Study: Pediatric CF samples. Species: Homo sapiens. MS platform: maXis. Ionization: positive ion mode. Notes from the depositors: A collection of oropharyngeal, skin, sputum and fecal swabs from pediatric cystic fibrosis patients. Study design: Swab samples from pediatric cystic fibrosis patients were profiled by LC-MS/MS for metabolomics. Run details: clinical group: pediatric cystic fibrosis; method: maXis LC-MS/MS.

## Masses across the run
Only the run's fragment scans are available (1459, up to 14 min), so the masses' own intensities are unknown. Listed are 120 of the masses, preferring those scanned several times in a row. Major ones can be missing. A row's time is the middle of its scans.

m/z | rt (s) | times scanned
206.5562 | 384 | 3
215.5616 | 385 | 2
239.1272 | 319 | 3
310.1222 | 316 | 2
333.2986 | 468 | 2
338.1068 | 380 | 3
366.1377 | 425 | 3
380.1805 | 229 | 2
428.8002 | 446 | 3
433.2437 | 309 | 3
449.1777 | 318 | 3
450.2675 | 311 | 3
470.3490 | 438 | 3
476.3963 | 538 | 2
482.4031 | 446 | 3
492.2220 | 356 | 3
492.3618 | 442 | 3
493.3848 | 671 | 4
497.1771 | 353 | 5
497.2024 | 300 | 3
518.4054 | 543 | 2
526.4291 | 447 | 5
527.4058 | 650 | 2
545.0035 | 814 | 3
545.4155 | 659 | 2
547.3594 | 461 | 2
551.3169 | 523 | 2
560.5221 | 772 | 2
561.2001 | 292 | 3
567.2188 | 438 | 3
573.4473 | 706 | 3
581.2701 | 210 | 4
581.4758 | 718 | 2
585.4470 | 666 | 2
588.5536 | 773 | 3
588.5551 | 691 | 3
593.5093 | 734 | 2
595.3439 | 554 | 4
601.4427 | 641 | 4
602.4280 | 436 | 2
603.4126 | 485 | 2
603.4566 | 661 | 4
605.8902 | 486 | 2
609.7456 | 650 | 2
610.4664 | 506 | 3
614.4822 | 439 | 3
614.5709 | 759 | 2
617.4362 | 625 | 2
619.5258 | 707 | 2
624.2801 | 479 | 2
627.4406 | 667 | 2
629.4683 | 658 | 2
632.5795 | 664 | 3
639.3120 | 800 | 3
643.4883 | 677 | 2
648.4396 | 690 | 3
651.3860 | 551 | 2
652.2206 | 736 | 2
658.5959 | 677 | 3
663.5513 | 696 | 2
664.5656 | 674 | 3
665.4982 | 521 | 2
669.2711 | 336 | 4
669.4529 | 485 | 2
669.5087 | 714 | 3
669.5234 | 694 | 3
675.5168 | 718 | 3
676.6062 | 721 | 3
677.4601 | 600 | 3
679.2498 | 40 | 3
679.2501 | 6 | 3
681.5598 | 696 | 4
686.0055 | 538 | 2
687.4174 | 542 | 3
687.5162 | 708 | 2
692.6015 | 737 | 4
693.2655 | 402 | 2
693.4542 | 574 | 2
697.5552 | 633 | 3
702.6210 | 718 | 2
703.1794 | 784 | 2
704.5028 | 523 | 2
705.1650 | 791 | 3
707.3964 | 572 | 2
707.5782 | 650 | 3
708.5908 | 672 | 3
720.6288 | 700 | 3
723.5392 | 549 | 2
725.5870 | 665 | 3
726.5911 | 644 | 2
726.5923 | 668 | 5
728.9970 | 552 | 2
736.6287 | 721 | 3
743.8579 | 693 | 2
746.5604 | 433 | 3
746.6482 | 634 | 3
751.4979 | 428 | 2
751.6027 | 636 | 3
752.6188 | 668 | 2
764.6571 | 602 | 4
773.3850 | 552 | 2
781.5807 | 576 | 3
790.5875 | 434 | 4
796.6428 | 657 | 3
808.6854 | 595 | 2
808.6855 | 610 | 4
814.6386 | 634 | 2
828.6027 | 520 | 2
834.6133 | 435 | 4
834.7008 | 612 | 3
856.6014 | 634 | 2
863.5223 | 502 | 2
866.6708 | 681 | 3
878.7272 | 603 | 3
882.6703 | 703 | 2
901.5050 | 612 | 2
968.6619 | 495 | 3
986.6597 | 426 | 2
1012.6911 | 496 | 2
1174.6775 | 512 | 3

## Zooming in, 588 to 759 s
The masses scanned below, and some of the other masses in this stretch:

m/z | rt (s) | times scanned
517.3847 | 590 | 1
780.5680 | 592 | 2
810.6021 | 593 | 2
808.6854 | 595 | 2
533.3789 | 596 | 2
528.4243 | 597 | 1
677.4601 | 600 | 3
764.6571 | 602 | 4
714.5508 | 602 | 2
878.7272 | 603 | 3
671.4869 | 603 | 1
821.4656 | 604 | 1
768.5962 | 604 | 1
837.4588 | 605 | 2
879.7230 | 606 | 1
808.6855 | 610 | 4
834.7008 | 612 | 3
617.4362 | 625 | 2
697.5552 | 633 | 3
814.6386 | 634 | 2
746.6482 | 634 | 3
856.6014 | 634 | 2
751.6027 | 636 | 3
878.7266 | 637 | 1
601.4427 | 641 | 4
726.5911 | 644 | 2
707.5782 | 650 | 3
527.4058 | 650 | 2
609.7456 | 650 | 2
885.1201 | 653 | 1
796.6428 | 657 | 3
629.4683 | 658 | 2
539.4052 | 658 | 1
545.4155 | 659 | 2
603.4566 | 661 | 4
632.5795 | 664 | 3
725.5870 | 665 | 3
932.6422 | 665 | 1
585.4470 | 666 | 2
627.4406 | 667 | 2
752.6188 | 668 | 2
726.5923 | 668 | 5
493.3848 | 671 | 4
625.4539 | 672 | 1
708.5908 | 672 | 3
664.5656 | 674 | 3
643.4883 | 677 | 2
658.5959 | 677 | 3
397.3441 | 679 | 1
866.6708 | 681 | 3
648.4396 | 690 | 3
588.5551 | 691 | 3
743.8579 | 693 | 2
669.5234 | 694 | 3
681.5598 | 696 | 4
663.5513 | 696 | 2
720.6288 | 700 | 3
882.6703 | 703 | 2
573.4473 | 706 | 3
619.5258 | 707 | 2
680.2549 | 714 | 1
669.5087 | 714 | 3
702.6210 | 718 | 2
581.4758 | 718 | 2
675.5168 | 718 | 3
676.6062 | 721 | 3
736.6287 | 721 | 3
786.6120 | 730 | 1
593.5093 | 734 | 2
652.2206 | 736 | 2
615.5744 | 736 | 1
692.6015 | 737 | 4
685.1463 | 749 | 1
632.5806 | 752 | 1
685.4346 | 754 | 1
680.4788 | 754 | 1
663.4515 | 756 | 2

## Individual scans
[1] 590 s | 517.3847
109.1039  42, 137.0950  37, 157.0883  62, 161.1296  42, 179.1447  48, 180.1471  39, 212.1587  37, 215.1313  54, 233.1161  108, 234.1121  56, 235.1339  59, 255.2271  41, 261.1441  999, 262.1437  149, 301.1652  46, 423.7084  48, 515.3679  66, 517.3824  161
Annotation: Tentative composition C30H54NaO5+. This scan alone may not settle the call.
Peak assignments: 233.1161 C14H17O3+; 261.1441 C14H22NaO3+; 517.3824 C30H54NaO5+ (precursor)

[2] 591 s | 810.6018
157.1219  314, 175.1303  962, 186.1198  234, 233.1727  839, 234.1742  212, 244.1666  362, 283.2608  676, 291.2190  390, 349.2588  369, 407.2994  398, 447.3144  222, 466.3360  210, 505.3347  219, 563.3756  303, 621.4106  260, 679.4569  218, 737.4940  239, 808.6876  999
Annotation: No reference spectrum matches. No confident formula. Small ions: 157.1219 C9H17O2+.

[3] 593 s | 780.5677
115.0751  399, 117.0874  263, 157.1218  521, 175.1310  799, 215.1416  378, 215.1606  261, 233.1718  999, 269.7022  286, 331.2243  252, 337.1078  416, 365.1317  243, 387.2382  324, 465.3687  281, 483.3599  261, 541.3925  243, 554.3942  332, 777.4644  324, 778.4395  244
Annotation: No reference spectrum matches. No confident formula. Small ions: 157.1218 C9H17O2+, 115.0751 C6H11O2+.

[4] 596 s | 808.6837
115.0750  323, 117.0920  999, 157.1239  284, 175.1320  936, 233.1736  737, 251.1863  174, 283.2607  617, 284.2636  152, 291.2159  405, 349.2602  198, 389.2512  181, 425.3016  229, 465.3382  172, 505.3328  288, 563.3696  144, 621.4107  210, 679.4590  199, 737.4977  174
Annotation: Tentative composition C45H94NO10+. This scan alone may not settle the call.

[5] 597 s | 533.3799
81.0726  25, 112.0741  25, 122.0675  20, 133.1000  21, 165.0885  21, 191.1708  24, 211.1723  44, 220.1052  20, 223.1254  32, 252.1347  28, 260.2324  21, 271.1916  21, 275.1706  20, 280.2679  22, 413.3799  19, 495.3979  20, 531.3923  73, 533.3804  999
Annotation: Tentative composition C30H54NaO6+. This scan alone may not settle the call.

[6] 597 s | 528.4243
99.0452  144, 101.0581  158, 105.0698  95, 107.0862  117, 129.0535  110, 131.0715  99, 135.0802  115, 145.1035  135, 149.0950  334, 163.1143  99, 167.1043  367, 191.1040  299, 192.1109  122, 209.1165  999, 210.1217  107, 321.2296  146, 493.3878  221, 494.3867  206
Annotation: Tentative composition C30H58NO6+.
Peak assignments: 105.0698 C8H9+; 107.0862 C8H11+; 129.0535 C6H9O3+; 135.0802 C9H11O+; 149.0950 C10H13O+; 209.1165 C12H17O3+; 493.3878 C30H53O5+ loss of H2O + NH3

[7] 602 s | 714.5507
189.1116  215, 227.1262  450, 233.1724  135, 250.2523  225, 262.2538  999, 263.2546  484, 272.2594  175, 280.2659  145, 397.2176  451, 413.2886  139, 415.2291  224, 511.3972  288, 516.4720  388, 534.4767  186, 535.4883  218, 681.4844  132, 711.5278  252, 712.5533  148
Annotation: The ion is C40H76NO9+.

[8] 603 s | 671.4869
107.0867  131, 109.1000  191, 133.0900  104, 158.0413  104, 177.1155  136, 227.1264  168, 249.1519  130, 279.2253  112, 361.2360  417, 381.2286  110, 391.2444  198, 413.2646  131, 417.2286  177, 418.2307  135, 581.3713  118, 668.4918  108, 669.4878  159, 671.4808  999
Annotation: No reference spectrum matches. No confident formula. Small ions: 109.1000 C8H13+.

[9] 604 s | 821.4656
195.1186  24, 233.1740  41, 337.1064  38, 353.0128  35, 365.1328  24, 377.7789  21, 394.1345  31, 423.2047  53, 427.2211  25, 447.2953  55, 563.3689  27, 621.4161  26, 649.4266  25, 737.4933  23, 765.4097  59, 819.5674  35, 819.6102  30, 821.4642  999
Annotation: Tentative composition C42H70NaO14+. This scan alone may not settle the call.

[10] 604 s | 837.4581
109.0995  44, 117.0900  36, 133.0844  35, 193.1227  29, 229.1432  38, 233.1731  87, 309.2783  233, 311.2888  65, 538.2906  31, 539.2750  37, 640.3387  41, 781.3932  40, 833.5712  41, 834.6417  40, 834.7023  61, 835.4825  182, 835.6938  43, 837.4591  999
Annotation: Tentative composition C42H70NaO15+.

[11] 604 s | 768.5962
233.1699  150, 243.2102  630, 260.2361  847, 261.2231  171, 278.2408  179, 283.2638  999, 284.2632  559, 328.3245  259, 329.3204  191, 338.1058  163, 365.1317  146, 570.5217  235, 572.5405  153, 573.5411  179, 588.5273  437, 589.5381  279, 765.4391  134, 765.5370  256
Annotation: A weak lead: HexCer 38:3;O3, C44H81NO9, [M+H]+.
Peak assignments: 243.2102 C18H27+; 260.2361 C18H30N+; 283.2638 C18H35O2+; 329.3204 C24H41+; 570.5217 C38H68NO2+; 572.5405 C38H70NO2+; 573.5411 C35H73O5+; 588.5273 C42H68O+•; 589.5381 C35H73O6+

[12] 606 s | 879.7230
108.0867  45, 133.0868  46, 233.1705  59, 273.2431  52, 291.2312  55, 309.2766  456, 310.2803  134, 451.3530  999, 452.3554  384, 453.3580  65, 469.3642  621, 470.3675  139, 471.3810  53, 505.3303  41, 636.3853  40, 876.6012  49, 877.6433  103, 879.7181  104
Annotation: Tentative composition C58H96NaO4+.
Peak assignments: 291.2312 C19H31O2+; 451.3530 C29H48NaO2+; 505.3303 C33H45O4+; 879.7181 C58H96NaO4+ (precursor)

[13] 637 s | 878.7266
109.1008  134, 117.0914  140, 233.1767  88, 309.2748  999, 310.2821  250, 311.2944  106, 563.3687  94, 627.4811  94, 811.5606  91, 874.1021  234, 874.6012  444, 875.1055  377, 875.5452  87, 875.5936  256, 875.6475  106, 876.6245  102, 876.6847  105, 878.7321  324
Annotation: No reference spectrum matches. No confident formula. Small ions: 117.0914 C6H13O2+, 109.1008 C8H13+.

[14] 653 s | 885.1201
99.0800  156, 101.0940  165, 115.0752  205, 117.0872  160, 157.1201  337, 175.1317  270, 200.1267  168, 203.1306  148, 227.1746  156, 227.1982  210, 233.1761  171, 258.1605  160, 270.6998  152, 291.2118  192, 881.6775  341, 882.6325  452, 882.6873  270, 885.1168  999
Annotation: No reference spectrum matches. No confident formula. Small ions: 115.0752 C6H11O2+.

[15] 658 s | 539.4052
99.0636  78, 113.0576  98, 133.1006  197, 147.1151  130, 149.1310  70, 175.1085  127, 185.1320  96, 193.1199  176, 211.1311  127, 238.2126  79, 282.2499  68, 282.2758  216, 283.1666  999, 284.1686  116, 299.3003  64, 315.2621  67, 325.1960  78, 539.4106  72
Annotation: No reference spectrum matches. No confident formula. Small ions: 133.1006 C10H13+.

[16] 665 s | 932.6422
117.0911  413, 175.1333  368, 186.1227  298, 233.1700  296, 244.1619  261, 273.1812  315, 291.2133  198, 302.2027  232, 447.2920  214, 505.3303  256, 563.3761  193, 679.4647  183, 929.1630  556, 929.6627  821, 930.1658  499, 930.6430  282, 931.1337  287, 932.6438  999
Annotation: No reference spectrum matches. No confident formula. Small ions: 117.0911 C6H13O2+.

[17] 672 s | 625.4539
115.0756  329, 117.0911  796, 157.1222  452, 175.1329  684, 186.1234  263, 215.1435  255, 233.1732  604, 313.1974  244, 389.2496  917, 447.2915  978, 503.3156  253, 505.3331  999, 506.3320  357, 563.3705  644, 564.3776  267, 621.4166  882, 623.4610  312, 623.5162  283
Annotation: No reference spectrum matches. No confident formula. Small ions: 157.1222 C9H17O2+, 117.0911 C6H13O2+, 115.0756 C6H11O2+.

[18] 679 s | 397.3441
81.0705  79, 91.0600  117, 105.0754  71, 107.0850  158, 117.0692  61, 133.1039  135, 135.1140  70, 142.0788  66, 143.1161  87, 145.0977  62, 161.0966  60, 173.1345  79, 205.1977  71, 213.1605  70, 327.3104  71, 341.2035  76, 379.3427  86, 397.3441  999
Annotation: The ion is C28H45O+.

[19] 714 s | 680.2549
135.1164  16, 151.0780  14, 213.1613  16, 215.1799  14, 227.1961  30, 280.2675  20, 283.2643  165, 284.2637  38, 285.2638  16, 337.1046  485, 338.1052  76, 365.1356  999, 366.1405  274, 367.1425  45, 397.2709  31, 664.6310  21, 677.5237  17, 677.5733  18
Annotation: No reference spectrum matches. Candidate ion formulas, none certain: C36H39N3NaO9+, score 0.08.

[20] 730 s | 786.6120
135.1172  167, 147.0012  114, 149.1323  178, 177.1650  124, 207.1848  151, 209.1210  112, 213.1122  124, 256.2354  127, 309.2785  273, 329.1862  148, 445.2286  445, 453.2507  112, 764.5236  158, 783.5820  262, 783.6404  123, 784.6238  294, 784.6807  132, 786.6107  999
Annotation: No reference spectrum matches. No confident formula. Small ions: 149.1323 C11H17+, 135.1172 C10H15+.

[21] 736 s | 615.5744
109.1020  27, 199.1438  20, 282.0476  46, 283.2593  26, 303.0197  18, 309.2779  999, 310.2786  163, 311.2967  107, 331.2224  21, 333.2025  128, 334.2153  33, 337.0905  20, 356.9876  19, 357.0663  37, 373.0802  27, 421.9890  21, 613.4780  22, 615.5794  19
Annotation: Tentative composition C37H76NO5+.

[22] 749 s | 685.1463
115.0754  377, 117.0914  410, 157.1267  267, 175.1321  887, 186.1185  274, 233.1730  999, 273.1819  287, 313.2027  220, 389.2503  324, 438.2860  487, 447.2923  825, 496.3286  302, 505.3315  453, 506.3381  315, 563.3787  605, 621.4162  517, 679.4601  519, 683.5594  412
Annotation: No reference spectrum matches. No confident formula. Small ions: 117.0914 C6H13O2+, 115.0754 C6H11O2+.

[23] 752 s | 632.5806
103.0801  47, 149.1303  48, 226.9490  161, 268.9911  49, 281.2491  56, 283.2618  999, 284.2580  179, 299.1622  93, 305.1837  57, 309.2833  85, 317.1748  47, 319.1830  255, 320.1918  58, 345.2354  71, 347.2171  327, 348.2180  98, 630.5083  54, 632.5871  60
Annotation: [M+NH4]+ of C37H74O6; a weak lead is CCCCCCCCCCCCCCCC(=O)OCCOCCOCCOCCOCCCCCCCCCCCCC or something close to it. This scan alone may not settle the call.
Chance of each structure for C37H74O6 [M+NH4]+: CCCCCCCCCCCCCCCC(=O)OCCOCCOCCOCCOCCCCCCCCCCCCC, p=36%; something else, p=64%
Peak assignments: 283.2618 C18H35O2+; 284.2580 C17H34NO2+; 632.5871 C37H78NO6+ (precursor)

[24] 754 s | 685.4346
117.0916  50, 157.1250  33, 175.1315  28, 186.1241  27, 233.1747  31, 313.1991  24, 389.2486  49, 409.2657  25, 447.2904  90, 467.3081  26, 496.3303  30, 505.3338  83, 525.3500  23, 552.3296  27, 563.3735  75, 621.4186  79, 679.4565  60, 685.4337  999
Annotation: The ion is C42H63NaO4P+. This ion alone may not settle the call.

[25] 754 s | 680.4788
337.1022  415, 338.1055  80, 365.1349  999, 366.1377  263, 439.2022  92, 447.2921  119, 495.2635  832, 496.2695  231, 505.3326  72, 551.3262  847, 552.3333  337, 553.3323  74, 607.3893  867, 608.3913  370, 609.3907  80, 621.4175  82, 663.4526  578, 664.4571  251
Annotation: Tentative composition C42H67NO4P+. This scan alone may not settle the call.
Peak assignments: 439.2022 C26H32O4P+; 495.2635 C30H40O4P+; 551.3262 C34H48O4P+; 552.3333 C34H49O4P+•; 607.3893 C38H56O4P+ loss of C4H11N; 663.4526 C42H64O4P+ loss of NH3

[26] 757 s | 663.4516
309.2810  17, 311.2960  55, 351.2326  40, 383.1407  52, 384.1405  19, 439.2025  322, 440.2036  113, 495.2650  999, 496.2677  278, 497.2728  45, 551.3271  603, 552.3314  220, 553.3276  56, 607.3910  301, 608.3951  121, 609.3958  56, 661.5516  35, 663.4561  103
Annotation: Putatively Tris(2,4-di-tert-butylphenyl)phosphate (C42H63O4P, [M+H]+): CC(C)(C)c1ccc(OP(=O)(Oc2ccc(C(C)(C)C)cc2C(C)(C)C)Oc2ccc(C(C)(C)C)cc2C(C)(C)C)c(C(C)(C)C)c1.
Peak assignments: 383.1407 C22H24O4P+; 439.2025 C26H32O4P+; 495.2650 C30H40O4P+; 551.3271 C34H48O4P+; 607.3910 C38H56O4P+ loss of C4H8; 663.4561 C42H64O4P+ (precursor)

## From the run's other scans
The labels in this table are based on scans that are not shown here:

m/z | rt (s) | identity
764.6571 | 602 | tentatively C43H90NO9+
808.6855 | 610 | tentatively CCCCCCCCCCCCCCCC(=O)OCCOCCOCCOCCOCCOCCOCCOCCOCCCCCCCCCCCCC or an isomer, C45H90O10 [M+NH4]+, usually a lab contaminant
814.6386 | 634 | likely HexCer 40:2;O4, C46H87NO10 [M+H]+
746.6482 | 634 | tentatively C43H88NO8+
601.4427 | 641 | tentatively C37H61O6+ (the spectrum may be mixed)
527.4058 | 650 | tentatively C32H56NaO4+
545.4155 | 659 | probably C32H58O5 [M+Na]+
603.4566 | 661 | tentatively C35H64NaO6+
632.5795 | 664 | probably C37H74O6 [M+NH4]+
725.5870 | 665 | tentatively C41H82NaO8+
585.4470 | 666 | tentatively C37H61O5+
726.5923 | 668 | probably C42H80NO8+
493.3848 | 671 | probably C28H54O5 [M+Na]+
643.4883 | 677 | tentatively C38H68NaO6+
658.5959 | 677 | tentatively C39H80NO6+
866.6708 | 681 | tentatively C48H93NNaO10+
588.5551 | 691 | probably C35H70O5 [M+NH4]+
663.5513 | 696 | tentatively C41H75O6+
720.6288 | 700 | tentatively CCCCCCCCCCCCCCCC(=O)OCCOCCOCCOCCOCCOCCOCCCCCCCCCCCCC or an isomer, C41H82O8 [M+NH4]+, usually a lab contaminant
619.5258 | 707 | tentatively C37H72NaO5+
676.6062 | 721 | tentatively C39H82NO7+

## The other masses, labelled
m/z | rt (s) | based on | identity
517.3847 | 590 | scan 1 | tentatively C30H54NaO5+
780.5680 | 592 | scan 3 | not assigned
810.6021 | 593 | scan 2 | not assigned
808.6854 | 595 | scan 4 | tentatively C45H94NO10+
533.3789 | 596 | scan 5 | tentatively C30H54NaO6+
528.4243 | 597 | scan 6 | tentatively C30H58NO6+
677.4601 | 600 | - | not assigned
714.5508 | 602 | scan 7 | probably C40H76NO9+
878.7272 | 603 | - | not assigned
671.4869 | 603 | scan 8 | not assigned
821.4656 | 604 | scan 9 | tentatively C42H70NaO14+
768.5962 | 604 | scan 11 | tentatively HexCer 38:3;O3, C44H81NO9 [M+H]+
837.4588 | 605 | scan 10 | tentatively C42H70NaO15+
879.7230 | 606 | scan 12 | tentatively C58H96NaO4+
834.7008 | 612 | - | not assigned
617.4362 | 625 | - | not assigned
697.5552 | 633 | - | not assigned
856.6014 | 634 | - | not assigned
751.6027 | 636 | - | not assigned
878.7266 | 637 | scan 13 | not assigned
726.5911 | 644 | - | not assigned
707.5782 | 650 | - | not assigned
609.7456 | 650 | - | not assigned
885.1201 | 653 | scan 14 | not assigned
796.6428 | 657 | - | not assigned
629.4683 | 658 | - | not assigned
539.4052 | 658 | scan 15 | not assigned
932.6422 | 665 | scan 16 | not assigned
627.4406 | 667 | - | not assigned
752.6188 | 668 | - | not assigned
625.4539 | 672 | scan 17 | not assigned
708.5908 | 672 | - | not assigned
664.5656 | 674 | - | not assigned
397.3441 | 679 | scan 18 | probably C28H45O+
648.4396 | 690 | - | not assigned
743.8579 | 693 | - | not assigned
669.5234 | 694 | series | likely an ethoxylated polymer, one of a series with steps of C2H4O
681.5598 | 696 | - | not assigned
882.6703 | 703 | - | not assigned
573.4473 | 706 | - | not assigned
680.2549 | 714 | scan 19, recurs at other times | not assigned (perhaps background, or a peak's tail)
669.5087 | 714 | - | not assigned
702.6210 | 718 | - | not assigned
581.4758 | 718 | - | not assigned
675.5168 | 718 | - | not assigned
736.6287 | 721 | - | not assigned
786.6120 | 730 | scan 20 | not assigned
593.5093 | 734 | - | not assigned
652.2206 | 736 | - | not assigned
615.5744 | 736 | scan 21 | perhaps an isotope peak of C37H76NO5+
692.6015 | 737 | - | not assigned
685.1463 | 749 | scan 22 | not assigned
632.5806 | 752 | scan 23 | tentatively CCCCCCCCCCCCCCCC(=O)OCCOCCOCCOCCOCCCCCCCCCCCCC or an isomer, C37H74O6 [M+NH4]+, usually a lab contaminant
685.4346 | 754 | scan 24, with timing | probably [M+Na]+ of the molecule that gives 663.4515 (putatively Tris(2,4-di-tert-butylphenyl)phosphate), usually a lab contaminant
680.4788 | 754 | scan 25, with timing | probably [M+NH4]+ of the molecule that gives 663.4515 (putatively Tris(2,4-di-tert-butylphenyl)phosphate), usually a lab contaminant
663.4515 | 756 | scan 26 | putatively Tris(2,4-di-tert-butylphenyl)phosphate, C42H63O4P [M+H]+, usually a lab contaminant

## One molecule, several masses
- At 756 s, 3 masses probably come from one molecule, putatively Tris(2,4-di-tert-butylphenyl)phosphate (C42H63O4P), usually a lab contaminant: 663.4515 [M+H]+, 685.4346 [M+Na]+ and 680.4788 [M+NH4]+.